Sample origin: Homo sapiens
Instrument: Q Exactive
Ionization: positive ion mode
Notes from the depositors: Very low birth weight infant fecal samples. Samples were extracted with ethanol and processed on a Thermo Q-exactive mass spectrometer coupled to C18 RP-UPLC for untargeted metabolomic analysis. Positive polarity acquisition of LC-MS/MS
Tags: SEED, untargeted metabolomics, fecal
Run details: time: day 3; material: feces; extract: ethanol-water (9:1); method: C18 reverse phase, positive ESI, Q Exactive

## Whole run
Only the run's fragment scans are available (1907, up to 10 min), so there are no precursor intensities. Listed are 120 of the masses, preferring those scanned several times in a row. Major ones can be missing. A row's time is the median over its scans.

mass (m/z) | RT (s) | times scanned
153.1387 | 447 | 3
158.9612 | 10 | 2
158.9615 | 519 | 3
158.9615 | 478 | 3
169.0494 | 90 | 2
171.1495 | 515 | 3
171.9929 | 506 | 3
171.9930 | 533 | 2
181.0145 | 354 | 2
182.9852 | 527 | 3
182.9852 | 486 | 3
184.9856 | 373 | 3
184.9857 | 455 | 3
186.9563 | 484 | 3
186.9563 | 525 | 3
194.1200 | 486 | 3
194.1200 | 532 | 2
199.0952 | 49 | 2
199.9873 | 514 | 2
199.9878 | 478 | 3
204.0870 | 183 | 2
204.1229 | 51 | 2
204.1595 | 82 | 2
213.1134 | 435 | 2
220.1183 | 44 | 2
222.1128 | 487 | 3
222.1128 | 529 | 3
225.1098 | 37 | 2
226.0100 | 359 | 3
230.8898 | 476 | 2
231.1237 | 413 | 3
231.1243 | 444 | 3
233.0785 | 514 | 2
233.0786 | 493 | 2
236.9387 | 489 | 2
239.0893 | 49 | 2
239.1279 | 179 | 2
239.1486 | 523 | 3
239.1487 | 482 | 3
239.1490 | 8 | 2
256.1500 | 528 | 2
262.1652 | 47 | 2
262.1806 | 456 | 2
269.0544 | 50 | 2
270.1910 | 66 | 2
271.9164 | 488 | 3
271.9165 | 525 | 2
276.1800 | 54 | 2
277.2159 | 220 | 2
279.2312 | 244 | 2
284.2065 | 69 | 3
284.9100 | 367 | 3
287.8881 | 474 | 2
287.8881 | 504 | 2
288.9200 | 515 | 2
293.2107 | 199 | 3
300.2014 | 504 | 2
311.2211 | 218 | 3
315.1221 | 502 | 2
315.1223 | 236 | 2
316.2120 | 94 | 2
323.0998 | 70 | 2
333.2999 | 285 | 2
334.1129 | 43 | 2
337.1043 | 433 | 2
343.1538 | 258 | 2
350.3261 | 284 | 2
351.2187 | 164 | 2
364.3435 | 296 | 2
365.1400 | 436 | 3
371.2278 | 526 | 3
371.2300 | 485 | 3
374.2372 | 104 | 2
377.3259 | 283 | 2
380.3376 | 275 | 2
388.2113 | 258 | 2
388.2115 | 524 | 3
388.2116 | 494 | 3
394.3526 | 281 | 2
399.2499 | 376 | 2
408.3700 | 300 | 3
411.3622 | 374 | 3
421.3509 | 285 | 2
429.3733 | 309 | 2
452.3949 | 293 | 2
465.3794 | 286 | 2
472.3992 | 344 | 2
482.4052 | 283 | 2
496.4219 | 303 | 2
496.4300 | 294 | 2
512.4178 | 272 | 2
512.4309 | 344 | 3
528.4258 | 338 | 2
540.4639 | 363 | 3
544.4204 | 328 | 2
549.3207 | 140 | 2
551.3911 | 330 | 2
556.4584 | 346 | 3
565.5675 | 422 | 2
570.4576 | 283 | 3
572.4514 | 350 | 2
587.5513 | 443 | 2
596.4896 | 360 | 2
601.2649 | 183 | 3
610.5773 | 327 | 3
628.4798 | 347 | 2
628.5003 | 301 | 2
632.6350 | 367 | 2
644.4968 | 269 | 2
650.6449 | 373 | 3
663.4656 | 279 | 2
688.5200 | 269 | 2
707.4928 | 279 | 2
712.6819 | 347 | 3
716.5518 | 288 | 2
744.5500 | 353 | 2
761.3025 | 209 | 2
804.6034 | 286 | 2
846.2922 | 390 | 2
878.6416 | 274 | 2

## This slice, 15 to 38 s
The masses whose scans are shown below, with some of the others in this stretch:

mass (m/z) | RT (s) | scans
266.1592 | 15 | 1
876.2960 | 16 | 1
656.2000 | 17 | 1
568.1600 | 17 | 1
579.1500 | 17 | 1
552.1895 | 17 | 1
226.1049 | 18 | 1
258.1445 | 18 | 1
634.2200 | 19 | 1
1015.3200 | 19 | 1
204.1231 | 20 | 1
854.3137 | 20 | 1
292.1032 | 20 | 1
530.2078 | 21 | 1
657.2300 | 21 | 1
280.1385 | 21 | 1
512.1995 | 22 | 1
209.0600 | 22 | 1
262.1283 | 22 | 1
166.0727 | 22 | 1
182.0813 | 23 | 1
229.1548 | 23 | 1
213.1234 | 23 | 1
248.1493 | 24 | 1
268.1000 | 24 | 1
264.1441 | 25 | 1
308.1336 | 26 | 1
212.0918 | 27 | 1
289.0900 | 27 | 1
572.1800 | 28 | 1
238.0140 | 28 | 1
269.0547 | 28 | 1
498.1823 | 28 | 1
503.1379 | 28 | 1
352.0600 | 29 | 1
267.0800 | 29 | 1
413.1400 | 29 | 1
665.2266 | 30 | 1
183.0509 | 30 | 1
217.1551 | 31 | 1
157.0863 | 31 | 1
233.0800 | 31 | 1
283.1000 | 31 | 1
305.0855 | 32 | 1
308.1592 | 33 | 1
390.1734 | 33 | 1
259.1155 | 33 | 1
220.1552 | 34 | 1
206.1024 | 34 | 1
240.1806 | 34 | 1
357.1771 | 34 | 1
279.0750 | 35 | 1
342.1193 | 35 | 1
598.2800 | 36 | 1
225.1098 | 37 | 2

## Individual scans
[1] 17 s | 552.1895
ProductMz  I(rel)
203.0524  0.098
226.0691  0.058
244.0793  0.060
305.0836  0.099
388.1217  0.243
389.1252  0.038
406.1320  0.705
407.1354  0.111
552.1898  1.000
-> C20H35NO15, seen as [M+Na]+. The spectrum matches Glycan H-Trisaccharide, O=C(C)NC1C(O)OC(CO)C(OC2OC(CO)C(O)C(O)C2OC2OC(C)C(O)C(O)C2O)C1O (MSI level 2). The isomer Glycan Le-X Trisaccharide (CC(=O)NC1C(O)OC(CO)C(OC2OC(CO)C(O)C(O)C2O)C1OC1OC(C)C(O)C(O)C1O) fits about as well.
Peaks:
  m/z 552.1898 C20H35NNaO15+ (precursor)
  m/z 406.1320 C14H25NNaO11+ (loss of C6H10O4)
  m/z 388.1217 C14H23NNaO10+ (loss of C6H12O5)
  m/z 305.0836 C10H18NaO9+
  m/z 244.0793 C8H15NNaO6+
  m/z 226.0691 C8H13NNaO5+
  m/z 203.0524 C6H12NaO6+

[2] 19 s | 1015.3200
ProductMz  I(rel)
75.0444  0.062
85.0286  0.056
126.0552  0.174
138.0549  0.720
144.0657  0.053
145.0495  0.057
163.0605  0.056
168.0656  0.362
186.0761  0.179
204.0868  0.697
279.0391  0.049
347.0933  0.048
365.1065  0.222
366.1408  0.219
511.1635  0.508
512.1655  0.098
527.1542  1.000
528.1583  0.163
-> Fragments with one fitting formula: 144.0657 C6H10NO3+, 85.0286 C4H5O2+, 75.0444 C3H7O2+.

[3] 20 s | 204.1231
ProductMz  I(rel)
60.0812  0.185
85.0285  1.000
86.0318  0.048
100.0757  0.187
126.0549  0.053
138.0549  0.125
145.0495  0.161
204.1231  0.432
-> Putatively Acetylcarnitine (C9H18NO4, [M]+): CC(=O)OC(CC(=O)O)C[N+](C)(C)C In shorthand, CAR 2:0.
Peaks:
  m/z 204.1231 C9H18NO4+ (precursor)
  m/z 145.0495 C6H9O4+ (*CC(CC(=O)O)OC(C)=O)
  m/z 85.0285 C4H5O2+ acylcarnitine marker
  m/z 60.0812 C3H10N+ protonated trimethylamine

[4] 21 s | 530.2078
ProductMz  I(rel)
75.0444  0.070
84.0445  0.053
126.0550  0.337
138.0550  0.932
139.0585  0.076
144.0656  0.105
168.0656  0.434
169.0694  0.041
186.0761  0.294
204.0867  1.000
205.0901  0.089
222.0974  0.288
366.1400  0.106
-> Elutes with scan 1, and together they fit one molecule, C20H35NO15, as [M+Na]+ there and [M+H]+ here. That would make the ion C20H36NO15+.
Peaks:
  m/z 366.1400 C14H24NO10+ (loss of C6H12O5)
  m/z 222.0974 C8H16NO6+
  m/z 204.0867 C8H14NO5+
  m/z 186.0761 C8H12NO4+
  m/z 168.0656 C8H10NO3+
  m/z 144.0656 C6H10NO3+
  m/z 138.0550 C7H8NO2+
  m/z 126.0550 C6H8NO2+
  m/z 84.0445 C4H6NO+
  m/z 75.0444 C3H7O2+
Structure candidates for C20H35NO15 [M+H]+, most likely first:
  0.10 Glycan Le-X Trisaccharide, CC(=O)NC1C(O)OC(CO)C(OC2OC(CO)C(O)C(O)C2O)C1OC1OC(C)C(O)C(O)C1O
  0.07 globo-H, CC(=O)NC1C(O)OC(CO)C(O)C1OC1OC(CO)C(O)C(O)C1OC1OC(C)C(O)C(O)C1O
  0.05 Lewis X Trisaccharide, CC(=O)NC(C=O)C(OC1OC(C)C(O)C(O)C1O)C(OC1OC(CO)C(O)C(O)C1O)C(O)CO
  0.04 Glycan Le-A Trisaccharide, CC(=O)NC1C(O)OC(CO)C(OC2OC(C)C(O)C(O)C2O)C1OC1OC(CO)C(O)C(O)C1O
  0.03 CC(=O)NC(C=O)C(OC1OC(CO)C(O)C(O)C1O)C(OC1OC(C)C(O)C(O)C1O)C(O)CO
  0.71 other

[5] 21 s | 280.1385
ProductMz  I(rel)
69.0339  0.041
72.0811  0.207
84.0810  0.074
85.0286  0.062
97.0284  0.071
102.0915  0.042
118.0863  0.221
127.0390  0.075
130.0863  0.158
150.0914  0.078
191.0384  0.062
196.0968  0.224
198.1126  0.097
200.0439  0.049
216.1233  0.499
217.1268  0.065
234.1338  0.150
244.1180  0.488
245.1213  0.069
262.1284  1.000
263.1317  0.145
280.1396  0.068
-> Likely formula C11H21NO7 ([M+H]+, ion C11H22NO7+). (p = 0.99).
Peaks:
  m/z 280.1396 C11H22NO7+ (precursor)
  m/z 262.1284 C11H20NO6+ (loss of H2O)
  m/z 244.1180 C11H18NO5+ (loss of 2 H2O)
  m/z 234.1338 C10H20NO5+ (loss of CH2O2)
  m/z 216.1233 C10H18NO4+ (loss of CH2O2 + H2O)
  m/z 198.1126 C10H16NO3+
  m/z 196.0968 C10H14NO3+
  m/z 150.0914 C9H12NO+
  m/z 130.0863 C6H12NO2+ (loss of C5H10O5)
  m/z 127.0390 C6H7O3+
  m/z 118.0863 C5H12NO2+ (loss of C6H10O5)
  m/z 102.0915 C5H12NO+ (loss of C6H10O6)
  m/z 97.0284 C5H5O2+
  m/z 85.0286 C4H5O2+ (loss of C7H17NO5)
  m/z 84.0810 C5H10N+ (loss of C6H12O7)
  m/z 72.0811 C4H10N+
  m/z 69.0339 C4H5O+
Structure candidates for C11H21NO7 [M+H]+, most likely first:
  0.16 N-(1-Deoxy-1-fructosyl)valine, CC(C)C(NCC1(O)OC(CO)C(O)C1O)C(=O)O
  0.08 CC(C)C(NCC(=O)C(O)C(O)C(O)CO)C(=O)O
  0.07 N-(1-deoxy-fructopyranos-1-yl)-valine betaine, CC(C)C(NCC1(O)OCC(O)C(O)C1O)C(=O)O
  0.69 other

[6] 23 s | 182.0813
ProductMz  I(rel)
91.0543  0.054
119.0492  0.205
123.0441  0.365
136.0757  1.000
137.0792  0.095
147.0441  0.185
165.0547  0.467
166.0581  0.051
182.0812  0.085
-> Level 2: Tyrosine | C9H11NO3 | [M+H]+ | NC(Cc1ccc(O)cc1)C(=O)O Isomers are not excluded.
Peaks:
  m/z 182.0812 C9H12NO3+ (precursor)
  m/z 165.0547 C9H9O3+ (loss of NH3)
  m/z 147.0441 C9H7O2+ (loss of H2O + NH3)
  m/z 136.0757 C8H10NO+ (loss of CH2O2)
  m/z 123.0441 C7H7O2+ (loss of C2H5NO)
  m/z 119.0492 C8H7O+ (loss of CH5NO2)
  m/z 91.0543 C7H7+ (loss of C2H5NO3)

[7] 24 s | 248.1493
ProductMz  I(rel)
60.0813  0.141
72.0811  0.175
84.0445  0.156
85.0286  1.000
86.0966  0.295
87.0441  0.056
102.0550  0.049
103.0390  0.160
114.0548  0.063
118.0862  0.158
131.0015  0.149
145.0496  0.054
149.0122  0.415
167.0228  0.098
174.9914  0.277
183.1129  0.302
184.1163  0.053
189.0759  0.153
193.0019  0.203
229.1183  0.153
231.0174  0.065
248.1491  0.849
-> CAR 4:0;O, C11H21NO5, [M+H]+; acylcarnitine by its class-specific fragments.
Peaks:
  m/z 248.1491 C11H22NO5+ (precursor)
  m/z 189.0759 C8H13O5+ (loss of C3H9N)
  m/z 145.0496 C6H9O4+ (loss of C5H13NO)
  m/z 118.0862 C5H12NO2+ (loss of C6H10O3)
  m/z 114.0548 C5H8NO2+ (loss of C6H14O3)
  m/z 103.0390 C4H7O3+ (loss of C7H15NO2)
  m/z 102.0550 C4H8NO2+ (loss of C7H14O3)
  m/z 87.0441 C4H7O2+ (loss of C7H15NO3)
  m/z 86.0966 C5H12N+ (loss of C6H10O5)
  m/z 85.0286 C4H5O2+ (loss of C7H17NO3)
  m/z 84.0445 C4H6NO+ (loss of C7H16O4)
  m/z 72.0811 C4H10N+ (loss of C7H12O5)
  m/z 60.0813 C3H10N+ (loss of C8H12O5)

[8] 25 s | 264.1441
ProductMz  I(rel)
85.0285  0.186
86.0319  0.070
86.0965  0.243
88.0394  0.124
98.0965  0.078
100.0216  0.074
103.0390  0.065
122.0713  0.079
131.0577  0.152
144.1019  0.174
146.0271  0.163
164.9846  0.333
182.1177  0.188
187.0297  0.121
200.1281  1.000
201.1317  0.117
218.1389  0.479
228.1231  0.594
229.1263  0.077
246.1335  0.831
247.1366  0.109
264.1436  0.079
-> Likely formula C11H21NO6 ([M+H]+, ion C11H22NO6+). (p = 0.96).
Peaks:
  m/z 264.1436 C11H22NO6+ (precursor)
  m/z 246.1335 C11H20NO5+ (loss of H2O)
  m/z 228.1231 C11H18NO4+ (loss of 2 H2O)
  m/z 218.1389 C10H20NO4+ (loss of CH2O2)
  m/z 200.1281 C10H18NO3+ (loss of CH2O2 + H2O)
  m/z 182.1177 C10H16NO2+
  m/z 144.1019 C7H14NO2+ (loss of C4H8O4)
  m/z 103.0390 C4H7O3+ (loss of C7H15NO3)
  m/z 98.0965 C6H12N+ (loss of C5H10O6)
  m/z 88.0394 C3H6NO2+ (loss of C8H16O4)
  m/z 86.0965 C5H12N+ (loss of C6H10O6)
  m/z 85.0285 C4H5O2+ (loss of C7H17NO4)
Structure candidates for C11H21NO6 [M+H]+, most likely first:
  0.19 CC(C)CC(NCC(=O)C(O)C(O)CO)C(=O)O
  0.06 CC(C)CC(NCC1(O)OCC(O)C1O)C(=O)O (in silico)
  0.75 other

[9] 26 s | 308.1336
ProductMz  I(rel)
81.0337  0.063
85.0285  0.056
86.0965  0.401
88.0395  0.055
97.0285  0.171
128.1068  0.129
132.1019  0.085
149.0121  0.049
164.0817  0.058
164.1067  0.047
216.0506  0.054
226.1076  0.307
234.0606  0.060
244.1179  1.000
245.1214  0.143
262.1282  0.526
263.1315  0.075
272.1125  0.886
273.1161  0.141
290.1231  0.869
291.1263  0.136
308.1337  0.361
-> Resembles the [M+H]+ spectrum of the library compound (CC(C)CC(NC(C=O)C(O)C(O)C(O)CO)C(=O)O, m/z 294.1547); the precursor differs by +O -H2. (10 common, 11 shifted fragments) Likely C12H21NO8, observed as [M+H]+. The formula is firmer than the structure.
Peaks:
  m/z 308.1337 C12H22NO8+ (precursor)
  m/z 290.1231 C12H20NO7+ (loss of H2O)
  m/z 272.1125 C12H18NO6+ (loss of 2 H2O)
  m/z 262.1282 C11H20NO6+ (loss of CH2O2)
  m/z 244.1179 C11H18NO5+ (loss of CH2O2 + H2O)
  m/z 234.0606 C8H12NO7+ (loss of C4H10O)
  m/z 226.1076 C11H16NO4+
  m/z 164.1067 C10H14NO+
  m/z 132.1019 C6H14NO2+ (loss of C6H8O6)
  m/z 128.1068 C7H14NO+ (loss of C5H8O7)
  m/z 97.0285 C5H5O2+
  m/z 86.0965 C5H12N+
  m/z 85.0285 C4H5O2+

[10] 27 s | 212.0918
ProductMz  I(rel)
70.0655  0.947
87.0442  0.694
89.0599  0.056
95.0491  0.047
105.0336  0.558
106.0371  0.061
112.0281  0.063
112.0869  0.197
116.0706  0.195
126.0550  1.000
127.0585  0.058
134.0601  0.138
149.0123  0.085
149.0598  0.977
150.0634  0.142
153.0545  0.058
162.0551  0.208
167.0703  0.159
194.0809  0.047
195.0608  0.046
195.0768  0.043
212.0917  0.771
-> Ion formula C10H14NO4+; adduct and structure open. (p = 0.99).
Peaks:
  m/z 212.0917 C10H14NO4+ (precursor)
  m/z 194.0809 C10H12NO3+ (loss of H2O)
  m/z 167.0703 C9H11O3+ (loss of CH3NO)
  m/z 162.0551 C9H8NO2+
  m/z 153.0545 C8H9O3+ (loss of C2H5NO)
  m/z 149.0598 C9H9O2+ (loss of CH5NO2)
  m/z 134.0601 C8H8NO+ (loss of C2H6O3)
  m/z 126.0550 C6H8NO2+ (loss of C4H6O2)
  m/z 116.0706 C5H10NO2+ (loss of C5H4O2)
  m/z 105.0336 C7H5O+ (loss of C3H9NO3)
  m/z 95.0491 C6H7O+ (loss of C4H7NO3)
  m/z 89.0599 C4H9O2+ (loss of C6H5NO2)
  m/z 87.0442 C4H7O2+ (loss of C6H7NO2)
  m/z 70.0655 C4H8N+ (loss of C6H6O4)
Structure candidates for C10H13NO4 [M+H]+, most likely first:
  0.27 4-(3-hydroxy-2-methyl-4-oxo-1-pyridinyl)butanoic acid, Cc1c(O)c(=O)ccn1CCCC(=O)O
  0.73 other

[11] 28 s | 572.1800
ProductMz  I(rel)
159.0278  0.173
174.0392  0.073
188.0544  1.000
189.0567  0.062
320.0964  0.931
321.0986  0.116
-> Candidate ion formulas, none certain: C19H35NNaO17+ 0.12.

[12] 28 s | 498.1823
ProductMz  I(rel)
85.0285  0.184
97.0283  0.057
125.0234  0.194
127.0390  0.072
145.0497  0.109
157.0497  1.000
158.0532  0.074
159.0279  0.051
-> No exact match. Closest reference: Orcinol gentiobioside, Cc1cc(O)cc(OC2OC(COC3OC(CO)C(O)C(O)C3O)C(O)C(O)C2O)c1 ([M+NH4]+ 466.1919), shifted by +31.9898 (+O2). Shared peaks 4, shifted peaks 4. That gives C19H28O14 ([M+NH4]+). The scaffold is a hypothesis.
Peaks:
  m/z 159.0279 C6H7O5+
  m/z 157.0497 C7H9O4+
  m/z 145.0497 C6H9O4+
  m/z 127.0390 C6H7O3+
  m/z 85.0285 C4H5O2+

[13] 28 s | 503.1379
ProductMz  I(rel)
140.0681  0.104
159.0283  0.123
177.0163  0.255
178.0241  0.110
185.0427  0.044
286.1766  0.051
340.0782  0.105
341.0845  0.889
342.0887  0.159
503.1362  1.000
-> Appears at about the same time as scan 12, and the two masses fit one molecule, C19H28O14, as [M+NH4]+ there and [M+Na]+ here. That would make the ion C19H28NaO14+.
Peaks:
  m/z 503.1362 C19H28NaO14+ (precursor)
  m/z 341.0845 C13H18NaO9+ (loss of C6H10O5)
  m/z 340.0782 C13H17NaO9+•
  m/z 185.0427 C6H10NaO5+
  m/z 178.0241 C7H7NaO4+•
  m/z 177.0163 C7H6NaO4+
  m/z 159.0283 C6H7O5+
Structure candidates for C19H28O14 [M+Na]+, most likely first:
  0.11 COc1cc(O)cc(OC2OC(CO)C(O)C(O)C2O)c1OC1OC(CO)C(O)C(O)C1O (in silico)
  0.04 COc1c(OC2OC(CO)C(O)C(O)C2O)ccc(OC2OC(CO)C(O)C(O)C2O)c1O (in silico)
  0.04 COc1cc(OC2OC(CO)C(O)C(O)C2O)cc(O)c1OC1OC(CO)C(O)C(O)C1O (in silico)
  0.81 other

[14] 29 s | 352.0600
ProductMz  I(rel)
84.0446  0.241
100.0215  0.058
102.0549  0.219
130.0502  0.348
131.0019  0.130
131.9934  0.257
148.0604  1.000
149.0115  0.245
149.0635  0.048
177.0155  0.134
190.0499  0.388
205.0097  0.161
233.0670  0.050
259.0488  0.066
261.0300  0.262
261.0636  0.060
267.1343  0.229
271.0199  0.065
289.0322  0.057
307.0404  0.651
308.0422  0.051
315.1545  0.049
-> Mass differences fit CH3NO to 307.0404. Fragments with one fitting formula: 130.0502 C5H8NO3+, 102.0549 C4H8NO2+, 84.0446 C4H6NO+.

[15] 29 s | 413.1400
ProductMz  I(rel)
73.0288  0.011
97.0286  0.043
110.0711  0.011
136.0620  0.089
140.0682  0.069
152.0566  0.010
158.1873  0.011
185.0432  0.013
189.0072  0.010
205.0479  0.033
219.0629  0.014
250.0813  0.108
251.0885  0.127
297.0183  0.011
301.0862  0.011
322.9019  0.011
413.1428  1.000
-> Likely formula C17H26O10 ([M+Na]+, ion C17H26NaO10+). (p = 0.95).
Peaks:
  m/z 413.1428 C17H26NaO10+ (precursor)
  m/z 251.0885 C11H16NaO5+ (loss of C6H10O5)
  m/z 250.0813 C11H15NaO5+•
  m/z 219.0629 C10H12NaO4+ (loss of C7H14O6)
  m/z 205.0479 C9H10NaO4+
  m/z 185.0432 C6H10NaO5+
  m/z 97.0286 C5H5O2+
  m/z 73.0288 C3H5O2+
Structure candidates for C17H26O10 [M+Na]+, most likely first:
  0.13 COc1cc(CC(O)CO)cc(OC)c1OC1OC(CO)C(O)C(O)C1O
  0.87 other

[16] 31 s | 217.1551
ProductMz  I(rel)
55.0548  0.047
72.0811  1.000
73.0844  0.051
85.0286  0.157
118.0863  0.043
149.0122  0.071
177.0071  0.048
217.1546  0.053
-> Likely formula C10H20N2O3 ([M+H]+, ion C10H21N2O3+). (p = 0.97). Likely class: Carboxylic acids and derivatives.
Peaks:
  m/z 217.1546 C10H21N2O3+ (precursor)
  m/z 118.0863 C5H12NO2+ (loss of C5H9NO)
  m/z 85.0286 C4H5O2+ (loss of C6H16N2O)
  m/z 72.0811 C4H10N+ (loss of C6H11NO3)
  m/z 55.0548 C4H7+ (loss of C6H14N2O3)

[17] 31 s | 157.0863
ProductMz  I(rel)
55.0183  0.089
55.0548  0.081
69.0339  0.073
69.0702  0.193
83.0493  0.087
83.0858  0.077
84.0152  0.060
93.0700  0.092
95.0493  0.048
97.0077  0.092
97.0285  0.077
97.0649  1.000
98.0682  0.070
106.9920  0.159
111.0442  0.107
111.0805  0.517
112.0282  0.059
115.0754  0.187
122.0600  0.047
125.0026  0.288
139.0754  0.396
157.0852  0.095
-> Ion formula C8H13O3+; adduct and structure open. (p = 1.00).
Peaks:
  m/z 157.0852 C8H13O3+ (precursor)
  m/z 139.0754 C8H11O2+ (loss of H2O)
  m/z 115.0754 C6H11O2+ (loss of C2H2O)
  m/z 111.0805 C7H11O+ (loss of CH2O2)
  m/z 111.0442 C6H7O2+ (loss of C2H6O)
  m/z 97.0649 C6H9O+ (loss of C2H4O2)
  m/z 97.0285 C5H5O2+ (loss of C3H8O)
  m/z 95.0493 C6H7O+ (loss of C2H6O2)
  m/z 93.0700 C7H9+ (loss of CH2O2 + H2O)
  m/z 83.0858 C6H11+ (loss of C2H2O3)
  m/z 83.0493 C5H7O+ (loss of C3H6O2)
  m/z 69.0702 C5H9+ (loss of C3H4O3)
  m/z 69.0339 C4H5O+ (loss of C4H8O2)
  m/z 55.0548 C4H7+ (loss of C4H6O3)
  m/z 55.0183 C3H3O+ (loss of C5H10O2)

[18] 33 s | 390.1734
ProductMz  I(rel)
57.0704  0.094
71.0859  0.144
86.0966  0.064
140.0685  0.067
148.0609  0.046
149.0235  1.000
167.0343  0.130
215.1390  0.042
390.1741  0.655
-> Likely formula C17H24O9 ([M+NH4]+, ion C17H28NO9+). (p = 0.76).
Peaks:
  m/z 390.1741 C17H28NO9+ (precursor)
  m/z 167.0343 C8H7O4+
  m/z 149.0235 C8H5O3+
  m/z 71.0859 C5H11+
  m/z 57.0704 C4H9+

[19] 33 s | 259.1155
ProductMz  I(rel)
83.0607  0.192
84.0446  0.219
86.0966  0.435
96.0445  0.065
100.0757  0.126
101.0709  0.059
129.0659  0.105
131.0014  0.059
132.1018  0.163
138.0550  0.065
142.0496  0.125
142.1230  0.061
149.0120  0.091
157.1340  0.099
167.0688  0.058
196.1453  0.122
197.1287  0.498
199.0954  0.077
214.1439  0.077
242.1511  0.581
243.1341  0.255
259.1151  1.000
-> Mass differences fit C2H4O2 to 199.0954. Fragments with one fitting formula: 101.0709 C4H9N2O+, 86.0966 C5H12N+, 84.0446 C4H6NO+, 83.0607 C4H7N2+.

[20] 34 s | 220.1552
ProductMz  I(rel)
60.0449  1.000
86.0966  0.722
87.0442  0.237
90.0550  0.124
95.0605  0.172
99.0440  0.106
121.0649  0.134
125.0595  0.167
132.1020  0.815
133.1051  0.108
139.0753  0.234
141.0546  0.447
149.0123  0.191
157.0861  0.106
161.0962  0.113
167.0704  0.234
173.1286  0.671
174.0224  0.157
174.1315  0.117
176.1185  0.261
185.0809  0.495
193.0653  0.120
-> Best ion formula, uncertain: C10H22NO4+. (p = 0.53).
Peaks:
  m/z 157.0861 C8H13O3+
  m/z 139.0753 C8H11O2+
  m/z 132.1020 C6H14NO2+ (loss of C4H8O2)
  m/z 125.0595 C7H9O2+
  m/z 121.0649 C8H9O+
  m/z 99.0440 C5H7O2+
  m/z 90.0550 C3H8NO2+ (loss of C7H14O2)
  m/z 87.0442 C4H7O2+ (loss of C6H15NO2)
  m/z 86.0966 C5H12N+ (loss of C5H10O4)
  m/z 60.0449 C2H6NO+ (loss of C8H16O3)

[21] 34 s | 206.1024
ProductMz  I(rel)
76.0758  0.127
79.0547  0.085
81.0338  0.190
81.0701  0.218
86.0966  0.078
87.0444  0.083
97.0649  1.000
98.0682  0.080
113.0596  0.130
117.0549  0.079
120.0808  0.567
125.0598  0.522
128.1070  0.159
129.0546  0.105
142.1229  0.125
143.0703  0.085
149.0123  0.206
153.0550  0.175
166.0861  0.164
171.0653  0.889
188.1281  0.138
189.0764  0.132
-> Likely formula C8H12O5 ([M+NH4]+, ion C8H16NO5+). (p = 0.97).
Peaks:
  m/z 189.0764 C8H13O5+ (loss of NH3)
  m/z 171.0653 C8H11O4+ (loss of H2O + NH3)
  m/z 153.0550 C8H9O3+ (loss of 2 H2O + NH3)
  m/z 143.0703 C7H11O3+ (loss of CH5NO2)
  m/z 129.0546 C6H9O3+ (loss of C2H7NO2)
  m/z 125.0598 C7H9O2+
  m/z 117.0549 C5H9O3+ (loss of C3H7NO2)
  m/z 113.0596 C6H9O2+ (loss of C2H7NO3)
  m/z 97.0649 C6H9O+ (loss of C2H7NO4)
  m/z 87.0444 C4H7O2+ (loss of C4H9NO3)
  m/z 81.0701 C6H9+ (loss of C2H7NO5)
  m/z 81.0338 C5H5O+
  m/z 79.0547 C6H7+

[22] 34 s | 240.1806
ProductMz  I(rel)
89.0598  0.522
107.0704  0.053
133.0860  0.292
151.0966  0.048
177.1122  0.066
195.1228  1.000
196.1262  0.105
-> [M+NH4]+ of C10H22O5, probably 3,6,9,12-Tetraoxatetradecan-1-ol, CCOCCOCCOCCOCCO. (p = 0.73). Likely class: Organooxygen compounds.
Peaks:
  m/z 195.1228 C8H19O5+ (loss of C2H7N)
  m/z 177.1122 C8H17O4+
  m/z 151.0966 C6H15O4+ (*OCCOCCOCCO)
  m/z 107.0704 C4H11O3+ (*OCCOCCO)
  m/z 89.0598 C4H9O2+
Structure candidates for C10H22O5 [M+NH4]+, most likely first:
  0.73 3,6,9,12-Tetraoxatetradecan-1-ol, CCOCCOCCOCCOCCO
  0.27 other

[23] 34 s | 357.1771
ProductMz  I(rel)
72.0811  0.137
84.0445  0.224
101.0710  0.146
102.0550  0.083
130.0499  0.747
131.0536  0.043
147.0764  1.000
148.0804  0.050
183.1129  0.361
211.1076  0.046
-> Likely formula C15H24N4O6 ([M+H]+, ion C15H25N4O6+). (p = 0.89).
Peaks:
  m/z 211.1076 C10H15N2O3+ (loss of C5H10N2O3)
  m/z 183.1129 C9H15N2O2+ (loss of C6H10N2O4)
  m/z 147.0764 C5H11N2O3+
  m/z 130.0499 C5H8NO3+
  m/z 102.0550 C4H8NO2+
  m/z 101.0710 C4H9N2O+
  m/z 84.0445 C4H6NO+
  m/z 72.0811 C4H10N+
Structure candidates, most likely first:
  0.15 CC(C)C(NC(=O)C1CCC(=O)N1)C(=O)NC(CCC(N)=O)C(=O)O as [M+H]+ (in silico)
  0.08 Glu-Val-Gln, CC(C)C(NC(=O)C(N)CCC(=O)O)C(=O)NC(CCC(N)=O)C(=O)O as [M+H-H2O]+
  0.77 other

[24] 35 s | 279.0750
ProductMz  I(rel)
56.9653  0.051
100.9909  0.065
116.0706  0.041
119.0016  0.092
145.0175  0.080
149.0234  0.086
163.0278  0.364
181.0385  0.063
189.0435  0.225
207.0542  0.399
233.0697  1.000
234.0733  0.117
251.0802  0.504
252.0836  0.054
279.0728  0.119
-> Likely metal adduct ion. (p = 0.60)

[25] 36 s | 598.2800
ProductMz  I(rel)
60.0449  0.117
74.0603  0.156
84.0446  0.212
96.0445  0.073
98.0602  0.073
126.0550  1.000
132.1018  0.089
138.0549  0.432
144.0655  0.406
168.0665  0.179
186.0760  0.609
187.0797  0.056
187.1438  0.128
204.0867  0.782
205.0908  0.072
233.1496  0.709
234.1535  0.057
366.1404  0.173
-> Likely formula C24H43N3O14 ([M+H]+, ion C24H44N3O14+). (p = 1.00).
Peaks:
  m/z 366.1404 C14H24NO10+
  m/z 233.1496 C10H21N2O4+
  m/z 204.0867 C8H14NO5+
  m/z 187.1438 C9H19N2O2+
  m/z 186.0760 C8H12NO4+
  m/z 168.0665 C8H10NO3+
  m/z 144.0655 C6H10NO3+
  m/z 138.0549 C7H8NO2+
  m/z 132.1018 C6H14NO2+
  m/z 126.0550 C6H8NO2+
  m/z 98.0602 C5H8NO+
  m/z 96.0445 C5H6NO+
  m/z 84.0446 C4H6NO+
  m/z 74.0603 C3H8NO+
  m/z 60.0449 C2H6NO+
Structure candidates for C24H43N3O14 [M+H]+, most likely first:
  0.08 CCC(C)C(NC(=O)C(N)C(C)OC1OC(CO)C(O)C(OC2OC(CO)C(O)C(O)C2O)C1NC(C)=O)C(=O)O (in silico)
  0.04 CC(=O)NC1C(OC(C)C(N)C(=O)NC(CC(C)C)C(=O)O)OC(CO)C(O)C1OC1OC(CO)C(O)C(O)C1O (in silico)
  0.88 other

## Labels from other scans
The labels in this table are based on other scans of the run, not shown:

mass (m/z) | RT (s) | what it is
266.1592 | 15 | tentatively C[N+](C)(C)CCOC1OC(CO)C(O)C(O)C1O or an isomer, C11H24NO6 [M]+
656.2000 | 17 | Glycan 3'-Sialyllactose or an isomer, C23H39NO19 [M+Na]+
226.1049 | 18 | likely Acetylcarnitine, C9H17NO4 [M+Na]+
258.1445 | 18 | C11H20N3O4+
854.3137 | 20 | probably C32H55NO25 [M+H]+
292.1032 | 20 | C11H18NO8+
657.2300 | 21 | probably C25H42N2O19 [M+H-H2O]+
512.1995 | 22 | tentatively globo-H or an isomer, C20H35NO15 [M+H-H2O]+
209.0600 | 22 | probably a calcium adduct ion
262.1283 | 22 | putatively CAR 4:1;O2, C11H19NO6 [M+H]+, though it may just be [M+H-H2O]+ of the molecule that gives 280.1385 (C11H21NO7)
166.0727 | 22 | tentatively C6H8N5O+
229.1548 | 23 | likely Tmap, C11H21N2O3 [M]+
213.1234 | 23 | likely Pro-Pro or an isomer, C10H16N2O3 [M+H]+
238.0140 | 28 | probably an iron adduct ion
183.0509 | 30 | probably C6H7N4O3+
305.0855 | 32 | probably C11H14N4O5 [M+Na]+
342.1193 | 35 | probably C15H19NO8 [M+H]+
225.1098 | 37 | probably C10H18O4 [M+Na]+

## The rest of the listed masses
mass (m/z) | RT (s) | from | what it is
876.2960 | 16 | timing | probably [M+Na]+ of the molecule that gives 854.3137 (C32H55NO25)
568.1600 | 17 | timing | probably [M+K]+ of the molecule that gives 552.1895 (putatively Glycan H-Trisaccharide or an isomer)
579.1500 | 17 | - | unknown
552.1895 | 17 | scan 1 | putatively Glycan H-Trisaccharide or an isomer, C20H35NO15 [M+Na]+
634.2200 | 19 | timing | probably [M+H]+ of the molecule that gives 656.2000 (Glycan 3'-Sialyllactose or an isomer)
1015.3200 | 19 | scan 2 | unknown
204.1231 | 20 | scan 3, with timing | putatively Acetylcarnitine, C9H18NO4 [M]+, though it may just be [M+H]+ of the molecule that gives 226.1049 (likely Acetylcarnitine)
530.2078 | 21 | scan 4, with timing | probably [M+H]+ of the molecule that gives 552.1895 (putatively Glycan H-Trisaccharide or an isomer)
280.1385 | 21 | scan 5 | probably C11H21NO7 [M+H]+
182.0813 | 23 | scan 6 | putatively Tyrosine, C9H11NO3 [M+H]+
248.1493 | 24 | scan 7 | CAR 4:0;O, C11H21NO5 [M+H]+
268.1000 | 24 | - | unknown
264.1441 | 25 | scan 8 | probably C11H21NO6 [M+H]+
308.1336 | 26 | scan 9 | probably C12H21NO8 [M+H]+
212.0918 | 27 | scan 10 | C10H14NO4+
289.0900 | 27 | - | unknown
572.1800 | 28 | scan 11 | unknown
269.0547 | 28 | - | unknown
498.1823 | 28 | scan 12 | probably C19H28O14 [M+NH4]+
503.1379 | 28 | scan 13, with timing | probably [M+Na]+ of the molecule that gives 498.1823 (C19H28O14)
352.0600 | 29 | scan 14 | unknown
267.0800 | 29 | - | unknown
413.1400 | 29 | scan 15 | probably C17H26O10 [M+Na]+
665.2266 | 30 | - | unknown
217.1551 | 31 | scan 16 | probably C10H20N2O3 [M+H]+
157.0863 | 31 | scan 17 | C8H13O3+
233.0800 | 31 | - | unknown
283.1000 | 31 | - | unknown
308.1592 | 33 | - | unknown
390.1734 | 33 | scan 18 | probably C17H24O9 [M+NH4]+
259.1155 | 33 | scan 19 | unknown
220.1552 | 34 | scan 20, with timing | probably [M+NH4]+ of the molecule that gives 225.1098 (C10H18O4)
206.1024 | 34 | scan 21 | probably C8H12O5 [M+NH4]+
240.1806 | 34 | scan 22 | likely 3,6,9,12-Tetraoxatetradecan-1-ol, C10H22O5 [M+NH4]+, usually a lab contaminant
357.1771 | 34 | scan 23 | probably C15H24N4O6 [M+H]+
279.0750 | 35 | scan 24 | probably a metal adduct ion
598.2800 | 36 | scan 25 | probably C24H43N3O14 [M+H]+

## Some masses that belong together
- At 17 s, 2 masses probably come from one molecule, Glycan 3'-Sialyllactose or an isomer (C23H39NO19): 656.2000 [M+Na]+ and 634.2200 [M+H]+.
- At 17 s, 3 masses probably come from one molecule, putatively Glycan H-Trisaccharide or an isomer (C20H35NO15): 552.1895 [M+Na]+, 530.2078 [M+H]+ and 568.1600 [M+K]+.
- At 20 s, 2 masses probably come from one molecule, C32H55NO25: 854.3137 [M+H]+ and 876.2960 [M+Na]+.
- At 28 s, 2 masses probably come from one molecule, C19H28O14: 498.1823 [M+NH4]+ and 503.1379 [M+Na]+.
- At 37 s, 2 masses probably come from one molecule, C10H18O4: 225.1098 [M+Na]+ and 220.1552 [M+NH4]+.